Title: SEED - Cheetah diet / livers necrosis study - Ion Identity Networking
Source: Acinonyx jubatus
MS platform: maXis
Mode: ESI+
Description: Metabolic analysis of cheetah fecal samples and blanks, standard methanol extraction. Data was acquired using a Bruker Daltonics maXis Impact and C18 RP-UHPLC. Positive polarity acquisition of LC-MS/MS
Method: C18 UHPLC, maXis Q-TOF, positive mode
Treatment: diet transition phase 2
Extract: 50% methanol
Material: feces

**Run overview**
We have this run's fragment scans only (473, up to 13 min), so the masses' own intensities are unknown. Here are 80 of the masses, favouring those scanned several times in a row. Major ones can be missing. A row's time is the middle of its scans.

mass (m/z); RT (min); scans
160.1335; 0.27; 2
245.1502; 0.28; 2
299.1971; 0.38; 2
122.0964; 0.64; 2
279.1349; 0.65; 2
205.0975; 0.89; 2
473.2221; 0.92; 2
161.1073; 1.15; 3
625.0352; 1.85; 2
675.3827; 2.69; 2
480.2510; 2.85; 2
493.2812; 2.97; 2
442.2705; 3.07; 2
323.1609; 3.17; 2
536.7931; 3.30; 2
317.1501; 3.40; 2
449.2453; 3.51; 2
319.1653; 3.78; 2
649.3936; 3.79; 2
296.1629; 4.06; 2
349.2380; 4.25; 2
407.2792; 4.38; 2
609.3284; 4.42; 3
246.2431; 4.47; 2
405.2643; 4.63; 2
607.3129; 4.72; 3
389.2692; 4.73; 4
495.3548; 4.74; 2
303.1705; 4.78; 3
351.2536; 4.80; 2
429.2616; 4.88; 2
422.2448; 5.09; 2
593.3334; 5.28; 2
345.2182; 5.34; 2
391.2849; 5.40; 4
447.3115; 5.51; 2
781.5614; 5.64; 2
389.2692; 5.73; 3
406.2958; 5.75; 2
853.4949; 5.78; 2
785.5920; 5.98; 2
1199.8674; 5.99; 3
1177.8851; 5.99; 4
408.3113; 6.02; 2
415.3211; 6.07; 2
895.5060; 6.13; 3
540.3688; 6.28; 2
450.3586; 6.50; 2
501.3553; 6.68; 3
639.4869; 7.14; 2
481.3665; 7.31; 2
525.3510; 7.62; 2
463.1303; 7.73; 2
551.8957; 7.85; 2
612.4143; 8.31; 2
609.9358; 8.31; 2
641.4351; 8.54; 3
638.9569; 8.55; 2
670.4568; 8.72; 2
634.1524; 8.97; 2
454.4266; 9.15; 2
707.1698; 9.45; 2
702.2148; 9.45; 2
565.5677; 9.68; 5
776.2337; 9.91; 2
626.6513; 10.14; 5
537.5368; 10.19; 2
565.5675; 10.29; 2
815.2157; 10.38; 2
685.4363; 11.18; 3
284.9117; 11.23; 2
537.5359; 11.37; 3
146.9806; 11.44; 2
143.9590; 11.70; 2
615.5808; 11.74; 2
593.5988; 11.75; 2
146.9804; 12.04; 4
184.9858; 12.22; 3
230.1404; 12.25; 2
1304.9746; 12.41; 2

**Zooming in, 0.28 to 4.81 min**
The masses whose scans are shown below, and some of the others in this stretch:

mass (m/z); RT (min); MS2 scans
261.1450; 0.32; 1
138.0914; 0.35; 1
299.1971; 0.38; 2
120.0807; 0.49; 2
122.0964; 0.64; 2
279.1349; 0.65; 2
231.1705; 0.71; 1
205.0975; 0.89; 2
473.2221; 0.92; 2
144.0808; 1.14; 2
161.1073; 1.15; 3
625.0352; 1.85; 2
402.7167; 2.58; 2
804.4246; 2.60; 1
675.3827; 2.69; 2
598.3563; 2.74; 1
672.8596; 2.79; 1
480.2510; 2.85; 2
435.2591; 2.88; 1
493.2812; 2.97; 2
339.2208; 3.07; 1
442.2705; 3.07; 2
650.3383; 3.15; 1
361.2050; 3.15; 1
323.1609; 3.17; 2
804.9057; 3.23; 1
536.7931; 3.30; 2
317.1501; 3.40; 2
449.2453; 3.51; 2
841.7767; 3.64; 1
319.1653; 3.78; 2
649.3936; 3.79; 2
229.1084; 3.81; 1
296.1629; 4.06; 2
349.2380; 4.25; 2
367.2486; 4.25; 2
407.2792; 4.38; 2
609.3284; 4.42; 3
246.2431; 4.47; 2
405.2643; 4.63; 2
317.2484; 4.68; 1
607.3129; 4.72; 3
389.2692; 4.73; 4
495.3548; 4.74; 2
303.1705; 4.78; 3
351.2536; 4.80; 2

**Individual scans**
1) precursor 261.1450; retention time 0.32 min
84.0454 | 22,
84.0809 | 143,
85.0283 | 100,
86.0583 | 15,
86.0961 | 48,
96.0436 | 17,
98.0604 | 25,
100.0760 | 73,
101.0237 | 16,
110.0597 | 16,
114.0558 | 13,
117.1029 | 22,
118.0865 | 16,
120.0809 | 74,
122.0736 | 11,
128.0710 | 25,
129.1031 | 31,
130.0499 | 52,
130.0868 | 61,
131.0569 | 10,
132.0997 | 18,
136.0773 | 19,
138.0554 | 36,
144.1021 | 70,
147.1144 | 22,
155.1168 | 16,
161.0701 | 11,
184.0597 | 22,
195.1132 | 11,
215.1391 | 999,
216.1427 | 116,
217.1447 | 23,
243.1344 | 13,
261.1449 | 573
Ion C11H21N2O5+, likely [M+H]+ of C11H20N2O5; structure open.
Assigned peaks:
261.1449: C11H21N2O5+ (precursor)
215.1391: C10H19N2O3+ (CH2O2 lost)
144.1021: C7H14NO2+ (C4H7NO3 lost)
130.0868: C6H12NO2+ (C5H9NO3 lost)
130.0499: C5H8NO3+ (C6H13NO2 lost)
120.0809: C8H10N+
100.0760: C5H10NO+ (C6H11NO4 lost)
86.0961: C5H12N+ (C6H9NO5 lost)
85.0283: C4H5O2+ (C7H16N2O3 lost)
84.0809: C5H10N+ (C6H11NO5 lost)

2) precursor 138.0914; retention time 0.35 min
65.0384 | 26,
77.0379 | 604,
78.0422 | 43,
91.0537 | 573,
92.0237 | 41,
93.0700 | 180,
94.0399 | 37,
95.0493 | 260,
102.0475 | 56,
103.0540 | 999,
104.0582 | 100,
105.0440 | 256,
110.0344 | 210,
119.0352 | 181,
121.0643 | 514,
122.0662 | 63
Composition C8H12NO+; not identified further. Likely class: Benzene and substituted derivatives.
Assigned peaks:
121.0643: C8H9O+ (NH3 lost)
103.0540: C8H7+ (H2O + NH3 lost)
95.0493: C6H7O+ (C2H5N lost)
93.0700: C7H9+ (CH3NO lost)
91.0537: C7H7+ (CH5NO lost)
77.0379: C6H5+ (C2H7NO lost)

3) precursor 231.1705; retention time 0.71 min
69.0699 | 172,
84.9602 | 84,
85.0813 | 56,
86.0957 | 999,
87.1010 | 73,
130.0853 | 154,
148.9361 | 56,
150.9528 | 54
Ion C11H23N2O3+, likely [M+H]+ of C11H22N2O3; structure open.
Assigned peaks:
86.0957: C5H12N+ (C6H11NO3 lost)
69.0699: C5H9+ (C6H14N2O3 lost)

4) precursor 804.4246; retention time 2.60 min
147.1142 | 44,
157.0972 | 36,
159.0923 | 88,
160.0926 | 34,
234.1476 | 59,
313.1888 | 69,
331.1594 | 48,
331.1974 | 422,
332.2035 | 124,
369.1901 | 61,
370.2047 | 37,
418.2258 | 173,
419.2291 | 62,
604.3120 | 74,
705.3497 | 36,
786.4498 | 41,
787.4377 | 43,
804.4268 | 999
Best ion formula, uncertain: C37H58N9O11+.
Assigned peaks:
804.4268: C37H58N9O11+ (precursor)
418.2258: C12H32N7O9+
370.2047: C11H28N7O7+
331.1974: C14H27N4O5+
331.1594: C12H27O10+
313.1888: C15H21N8+
234.1476: C12H18N4O+•
159.0923: C10H11N2+
157.0972: C7H13N2O2+

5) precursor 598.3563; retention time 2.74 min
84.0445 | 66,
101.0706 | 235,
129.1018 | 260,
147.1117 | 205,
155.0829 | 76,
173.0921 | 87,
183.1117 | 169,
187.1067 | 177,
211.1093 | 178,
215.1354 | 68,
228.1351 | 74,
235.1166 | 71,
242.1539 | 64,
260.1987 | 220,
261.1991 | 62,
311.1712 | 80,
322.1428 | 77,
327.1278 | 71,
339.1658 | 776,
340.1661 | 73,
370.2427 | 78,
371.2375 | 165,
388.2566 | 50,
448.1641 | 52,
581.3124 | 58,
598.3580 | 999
Ion C27H48N7O8+, likely [M+H]+ of C27H47N7O8; structure open.
Assigned peaks:
598.3580: C27H48N7O8+ (precursor)
388.2566: C17H34N5O5+
339.1658: C15H23N4O5+
242.1539: C16H20NO+
228.1351: C10H18N3O3+
183.1117: C7H13N5O+•
173.0921: C7H13N2O3+
129.1018: C6H13N2O+
101.0706: C4H9N2O+
84.0445: C4H6NO+
Ranked candidates for C27H47N7O8 [M+H]+:
8% CC(C)CC(NC(=O)C(CCC(N)=O)NC(=O)C(NC(=O)C1CCC(=O)N1)C(C)C)C(=O)NC(CCCCN)C(=O)O (in silico)
5% CCC(C)C(NC(=O)C(CCC(N)=O)NC(=O)C(NC(=O)C1CCC(=O)N1)C(C)C)C(=O)NC(CCCCN)C(=O)O (in silico)
87% other

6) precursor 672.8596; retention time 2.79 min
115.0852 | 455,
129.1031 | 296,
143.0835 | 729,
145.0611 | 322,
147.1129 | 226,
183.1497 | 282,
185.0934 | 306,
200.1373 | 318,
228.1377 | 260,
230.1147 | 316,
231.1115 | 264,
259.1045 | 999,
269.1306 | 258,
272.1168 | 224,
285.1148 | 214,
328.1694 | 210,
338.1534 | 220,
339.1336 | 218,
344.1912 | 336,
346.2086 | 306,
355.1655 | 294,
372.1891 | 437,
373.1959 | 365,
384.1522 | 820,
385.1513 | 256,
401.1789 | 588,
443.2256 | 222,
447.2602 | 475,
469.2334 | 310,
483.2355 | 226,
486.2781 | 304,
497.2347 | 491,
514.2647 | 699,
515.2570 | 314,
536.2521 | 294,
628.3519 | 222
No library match. Formula: undetermined. Small ions: 147.1129 C6H15N2O2+, 145.0611 C5H9N2O3+.

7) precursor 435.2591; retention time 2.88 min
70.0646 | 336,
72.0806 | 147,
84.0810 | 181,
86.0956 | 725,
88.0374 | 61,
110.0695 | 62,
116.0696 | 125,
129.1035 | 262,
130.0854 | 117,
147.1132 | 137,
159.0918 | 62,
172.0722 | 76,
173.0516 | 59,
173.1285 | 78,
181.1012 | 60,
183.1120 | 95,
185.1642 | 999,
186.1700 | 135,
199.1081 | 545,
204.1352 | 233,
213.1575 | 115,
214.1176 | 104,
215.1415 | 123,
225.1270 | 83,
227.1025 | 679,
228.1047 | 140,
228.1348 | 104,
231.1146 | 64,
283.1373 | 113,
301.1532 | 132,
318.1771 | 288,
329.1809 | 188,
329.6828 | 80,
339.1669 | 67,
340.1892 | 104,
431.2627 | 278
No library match. Formula: undetermined. Small ions: 173.1285 C8H17N2O2+, 172.0722 C6H10N3O3+, 159.0918 C10H11N2+, 147.1132 C6H15N2O2+, 84.0810 C5H10N+, 72.0806 C4H10N+, 70.0646 C4H8N+. Commonly read as 84.0810 (lysine or pipecolate immonium), 70.0646 (proline immonium), though other structures fit.

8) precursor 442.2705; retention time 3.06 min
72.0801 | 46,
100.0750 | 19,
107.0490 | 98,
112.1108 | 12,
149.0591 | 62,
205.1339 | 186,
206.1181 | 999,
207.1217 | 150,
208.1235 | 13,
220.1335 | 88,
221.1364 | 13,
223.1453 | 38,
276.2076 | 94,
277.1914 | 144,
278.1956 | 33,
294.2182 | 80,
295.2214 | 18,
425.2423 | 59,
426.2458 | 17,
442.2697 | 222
Ion C25H36N3O4+, likely [M+H]+ of C25H35N3O4; structure open.
Assigned peaks:
442.2697: C25H36N3O4+ (precursor)
294.2182: C16H28N3O2+ (C9H8O2 lost)
277.1914: C16H25N2O2+ (C9H11NO2 lost)
276.2076: C16H26N3O+ (C9H10O3 lost)
220.1335: C13H18NO2+
206.1181: C12H16NO2+
205.1339: C12H17N2O+
149.0591: C9H9O2+
107.0490: C7H7O+
72.0801: C4H10N+
Ranked candidates for C25H35N3O4 [M+H]+:
11% NCCCCN(CCCNC(=O)CCc1ccc(O)cc1)C(=O)CCc1ccc(O)cc1 (in silico)
5% O=C(CCc1ccc(O)cc1)NCCCCNCCCNC(=O)CCc1ccc(O)cc1 (in silico)
84% other

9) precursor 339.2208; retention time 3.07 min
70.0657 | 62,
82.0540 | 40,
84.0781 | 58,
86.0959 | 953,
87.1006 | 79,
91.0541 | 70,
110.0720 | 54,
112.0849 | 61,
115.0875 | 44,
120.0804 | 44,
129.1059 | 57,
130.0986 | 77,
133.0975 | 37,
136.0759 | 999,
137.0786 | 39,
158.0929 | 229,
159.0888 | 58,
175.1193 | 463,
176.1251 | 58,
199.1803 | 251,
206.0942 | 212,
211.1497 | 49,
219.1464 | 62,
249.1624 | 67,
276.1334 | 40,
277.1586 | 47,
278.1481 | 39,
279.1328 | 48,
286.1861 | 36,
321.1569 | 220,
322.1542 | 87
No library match. Formula: undetermined. Small ions: 136.0759 C8H10NO+, 91.0541 C7H7+, 70.0657 C4H8N+. Commonly read as 136.0759 (tyrosine immonium), though other structures fit.

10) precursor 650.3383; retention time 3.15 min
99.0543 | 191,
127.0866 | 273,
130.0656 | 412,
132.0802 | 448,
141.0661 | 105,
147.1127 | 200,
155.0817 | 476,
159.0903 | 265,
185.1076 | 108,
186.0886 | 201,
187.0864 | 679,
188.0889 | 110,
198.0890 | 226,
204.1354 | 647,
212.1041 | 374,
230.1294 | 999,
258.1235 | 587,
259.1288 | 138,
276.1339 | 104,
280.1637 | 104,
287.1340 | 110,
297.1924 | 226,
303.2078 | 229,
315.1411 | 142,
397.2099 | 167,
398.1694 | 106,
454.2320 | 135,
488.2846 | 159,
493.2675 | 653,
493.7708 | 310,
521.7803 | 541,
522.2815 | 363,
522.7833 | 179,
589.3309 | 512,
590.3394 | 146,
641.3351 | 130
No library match. Formula: undetermined. Losses from the precursor: C6H10O5 to 488.2846. Small ions: 155.0817 C7H11N2O2+, 147.1127 C6H15N2O2+, 141.0661 C6H9N2O2+, 130.0656 C9H8N+, 127.0866 C6H11N2O+. Commonly read as 130.0656 (indole methylene), though other structures fit.

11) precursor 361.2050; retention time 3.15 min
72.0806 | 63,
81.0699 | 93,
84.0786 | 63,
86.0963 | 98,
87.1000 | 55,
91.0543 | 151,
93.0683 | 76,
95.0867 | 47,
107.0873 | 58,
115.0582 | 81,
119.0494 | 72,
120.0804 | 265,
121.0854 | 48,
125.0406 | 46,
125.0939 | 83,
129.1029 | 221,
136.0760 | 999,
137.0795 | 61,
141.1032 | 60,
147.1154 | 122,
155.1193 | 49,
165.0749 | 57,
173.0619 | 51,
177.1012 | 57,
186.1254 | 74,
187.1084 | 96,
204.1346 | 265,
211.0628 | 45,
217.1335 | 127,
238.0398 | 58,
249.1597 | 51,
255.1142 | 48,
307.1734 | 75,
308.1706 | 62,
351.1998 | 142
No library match. Formula: undetermined. Small ions: 136.0760 C8H10NO+, 129.1029 C6H13N2O+, 120.0804 C8H10N+, 91.0543 C7H7+, 86.0963 C5H12N+, 81.0699 C6H9+, 72.0806 C4H10N+. Commonly read as 136.0760 (tyrosine immonium), 120.0804 (phenylalanine immonium), 91.0543 (benzyl or tropylium), though other structures fit.

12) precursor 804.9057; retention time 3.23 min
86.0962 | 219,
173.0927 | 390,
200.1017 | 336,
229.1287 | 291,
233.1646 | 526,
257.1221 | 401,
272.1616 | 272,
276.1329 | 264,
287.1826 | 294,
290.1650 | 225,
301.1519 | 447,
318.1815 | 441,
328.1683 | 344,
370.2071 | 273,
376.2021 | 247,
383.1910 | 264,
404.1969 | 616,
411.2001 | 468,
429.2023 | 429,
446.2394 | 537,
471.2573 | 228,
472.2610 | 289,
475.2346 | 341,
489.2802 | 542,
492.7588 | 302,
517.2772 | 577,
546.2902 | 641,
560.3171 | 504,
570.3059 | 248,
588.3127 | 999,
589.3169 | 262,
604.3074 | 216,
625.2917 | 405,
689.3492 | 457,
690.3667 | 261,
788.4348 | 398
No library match. Formula: undetermined. Small ions: 173.0927 C7H13N2O3+, 86.0962 C5H12N+. Commonly read as 86.0962 (leucine or isoleucine immonium), though other structures fit.

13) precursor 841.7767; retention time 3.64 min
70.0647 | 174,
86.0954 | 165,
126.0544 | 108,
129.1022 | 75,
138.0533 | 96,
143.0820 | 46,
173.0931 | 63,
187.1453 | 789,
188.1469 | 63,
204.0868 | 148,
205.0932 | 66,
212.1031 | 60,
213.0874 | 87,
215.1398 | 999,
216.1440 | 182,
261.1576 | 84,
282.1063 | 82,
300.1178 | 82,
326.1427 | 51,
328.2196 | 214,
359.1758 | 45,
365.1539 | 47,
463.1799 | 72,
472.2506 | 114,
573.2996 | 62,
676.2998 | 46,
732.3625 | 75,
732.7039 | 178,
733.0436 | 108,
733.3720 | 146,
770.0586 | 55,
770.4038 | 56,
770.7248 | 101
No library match. Formula: undetermined. Small ions: 129.1022 C6H13N2O+, 70.0647 C4H8N+. Commonly read as 70.0647 (proline immonium), though other structures fit.

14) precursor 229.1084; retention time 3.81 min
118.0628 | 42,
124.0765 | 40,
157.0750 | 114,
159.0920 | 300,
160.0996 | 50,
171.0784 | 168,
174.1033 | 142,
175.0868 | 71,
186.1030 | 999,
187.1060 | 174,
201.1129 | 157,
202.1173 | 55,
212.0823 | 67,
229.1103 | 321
Ion C12H13N4O+, likely [M+H]+ of C12H12N4O; structure open.
Assigned peaks:
229.1103: C12H13N4O+ (precursor)
212.0823: C12H10N3O+ (NH3 lost)
201.1129: C11H13N4+ (CO lost)
186.1030: C11H12N3+ (HNCO lost)
175.0868: C10H11N2O+ (C2H2N2 lost)
174.1033: C10H12N3+ (C2HNO lost)
171.0784: C10H9N3+•
159.0920: C10H11N2+ (C2H2N2O lost)

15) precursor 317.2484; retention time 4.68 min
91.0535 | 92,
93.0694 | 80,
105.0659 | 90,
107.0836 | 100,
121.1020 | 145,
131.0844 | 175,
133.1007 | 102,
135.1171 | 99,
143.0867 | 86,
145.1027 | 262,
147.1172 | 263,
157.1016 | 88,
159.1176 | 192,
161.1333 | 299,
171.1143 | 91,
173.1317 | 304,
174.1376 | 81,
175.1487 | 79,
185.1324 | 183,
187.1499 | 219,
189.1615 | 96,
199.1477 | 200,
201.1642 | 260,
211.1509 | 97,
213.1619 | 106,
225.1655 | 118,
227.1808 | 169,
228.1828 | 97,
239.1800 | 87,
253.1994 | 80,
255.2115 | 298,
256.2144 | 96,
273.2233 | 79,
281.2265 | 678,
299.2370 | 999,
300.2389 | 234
Ion C21H33O2+, likely [M+H]+ of C21H32O2; structure open.
Assigned peaks:
299.2370: C21H31O+ (H2O lost)
281.2265: C21H29+ (2 H2O lost)
255.2115: C19H27+ (C2H6O2 lost)
239.1800: C18H23+
201.1642: C15H21+ (C6H12O2 lost)
199.1477: C15H19+ (C6H14O2 lost)
185.1324: C14H17+ (C7H16O2 lost)
175.1487: C13H19+ (C8H14O2 lost)
173.1317: C13H17+ (C8H16O2 lost)
161.1333: C12H17+ (C9H16O2 lost)
159.1176: C12H15+ (C9H18O2 lost)
157.1016: C12H13+ (C9H20O2 lost)
147.1172: C11H15+ (C10H18O2 lost)
135.1171: C10H15+ (C11H18O2 lost)
133.1007: C10H13+ (C11H20O2 lost)
121.1020: C9H13+ (C12H20O2 lost)
93.0694: C7H9+
91.0535: C7H7+
Ranked candidates for C21H32O2 [M+H]+:
21% 5beta-pregnan-3,20-dione, CC(=O)C1CCC2C3CCC4CC(=O)CCC4(C)C3CCC12C
4% CC1OCC23CCC4C(CC=C5CC(O)CCC54C)C2CCC13
3% CC(=O)C1CCC2C3CC=C4CC(O)CC(C)C4C3CCC12C
3% CC(=O)C1CCC2(C)C(CCC3C4CCC(=O)C4(C)CCC32)C1
69% other

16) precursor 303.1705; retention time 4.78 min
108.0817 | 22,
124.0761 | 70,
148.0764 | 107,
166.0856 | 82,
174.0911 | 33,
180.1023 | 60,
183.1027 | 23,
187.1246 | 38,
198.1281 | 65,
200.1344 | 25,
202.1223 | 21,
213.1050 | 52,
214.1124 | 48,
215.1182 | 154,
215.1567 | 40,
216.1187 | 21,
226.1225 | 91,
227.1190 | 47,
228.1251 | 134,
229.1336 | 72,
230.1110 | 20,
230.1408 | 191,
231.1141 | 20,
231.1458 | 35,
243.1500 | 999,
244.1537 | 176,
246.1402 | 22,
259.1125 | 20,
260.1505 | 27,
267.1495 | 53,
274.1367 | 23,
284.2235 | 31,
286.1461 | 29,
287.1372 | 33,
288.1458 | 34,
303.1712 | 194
Composition C17H23N2O3+; not identified further. Possibly formed in the source.
Assigned peaks:
303.1712: C17H23N2O3+ (precursor)
267.1495: C17H19N2O+ (2 H2O lost)
243.1500: C15H19N2O+ (C2H4O2 lost)
230.1408: C14H18N2O+•
229.1336: C14H17N2O+ (C3H6O2 lost)
228.1251: C14H16N2O+•
227.1190: C14H15N2O+ (C3H8O2 lost)
226.1225: C15H16NO+ (C2H7NO2 lost)
215.1182: C13H15N2O+ (C4H8O2 lost)
198.1281: C14H16N+ (C3H7NO3 lost)
180.1023: C10H14NO2+ (C7H9NO lost)
166.0856: C9H12NO2+ (C8H11NO lost)
148.0764: C9H10NO+ (C8H13NO2 lost)
124.0761: C7H10NO+ (C10H13NO2 lost)

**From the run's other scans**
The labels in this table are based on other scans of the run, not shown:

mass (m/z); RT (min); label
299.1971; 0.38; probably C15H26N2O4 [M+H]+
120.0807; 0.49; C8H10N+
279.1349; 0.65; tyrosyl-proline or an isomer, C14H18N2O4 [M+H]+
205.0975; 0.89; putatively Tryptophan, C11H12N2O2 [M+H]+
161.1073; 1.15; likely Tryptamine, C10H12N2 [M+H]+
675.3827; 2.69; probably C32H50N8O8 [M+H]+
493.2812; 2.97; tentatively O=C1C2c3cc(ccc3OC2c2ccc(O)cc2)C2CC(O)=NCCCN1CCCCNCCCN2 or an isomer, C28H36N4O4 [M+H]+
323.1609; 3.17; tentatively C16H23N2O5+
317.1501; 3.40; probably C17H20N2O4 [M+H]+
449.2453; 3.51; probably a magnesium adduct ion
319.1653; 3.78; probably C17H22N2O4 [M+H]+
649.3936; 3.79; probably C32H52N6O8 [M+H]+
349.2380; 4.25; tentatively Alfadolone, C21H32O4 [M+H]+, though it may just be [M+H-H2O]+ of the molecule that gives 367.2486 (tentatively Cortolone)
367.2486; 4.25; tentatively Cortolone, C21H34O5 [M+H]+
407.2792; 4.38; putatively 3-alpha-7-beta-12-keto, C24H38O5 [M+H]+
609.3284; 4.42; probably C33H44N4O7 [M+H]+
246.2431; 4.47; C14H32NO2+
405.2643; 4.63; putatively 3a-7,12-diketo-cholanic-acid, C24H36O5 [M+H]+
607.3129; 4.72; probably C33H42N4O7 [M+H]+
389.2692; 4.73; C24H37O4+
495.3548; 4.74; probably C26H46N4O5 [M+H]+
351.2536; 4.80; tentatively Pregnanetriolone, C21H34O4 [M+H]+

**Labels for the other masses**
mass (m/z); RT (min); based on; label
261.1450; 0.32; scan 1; probably C11H20N2O5 [M+H]+
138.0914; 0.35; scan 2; C8H12NO+
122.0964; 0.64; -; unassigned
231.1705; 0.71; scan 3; probably C11H22N2O3 [M+H]+
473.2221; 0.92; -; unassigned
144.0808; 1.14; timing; probably [M+H-NH3]+ of the molecule that gives 161.1073 (likely Tryptamine)
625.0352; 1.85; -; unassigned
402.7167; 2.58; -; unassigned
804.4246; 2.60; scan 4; tentatively C37H58N9O11+
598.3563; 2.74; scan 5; probably C27H47N7O8 [M+H]+
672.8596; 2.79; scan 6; unassigned
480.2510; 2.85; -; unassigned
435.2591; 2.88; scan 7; unassigned
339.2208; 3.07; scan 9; unassigned
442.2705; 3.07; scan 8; probably C25H35N3O4 [M+H]+
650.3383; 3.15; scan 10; unassigned
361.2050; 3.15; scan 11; unassigned
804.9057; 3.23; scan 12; unassigned
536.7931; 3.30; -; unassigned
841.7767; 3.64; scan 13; unassigned
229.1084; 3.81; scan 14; probably C12H12N4O [M+H]+
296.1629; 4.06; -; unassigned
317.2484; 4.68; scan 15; probably C21H32O2 [M+H]+
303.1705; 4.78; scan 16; C17H23N2O3+

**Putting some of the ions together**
- At 1.15 min, 2 masses probably come from one molecule, likely Tryptamine (C10H12N2): 161.1073 [M+H]+ and 144.0808 [M+H-NH3]+.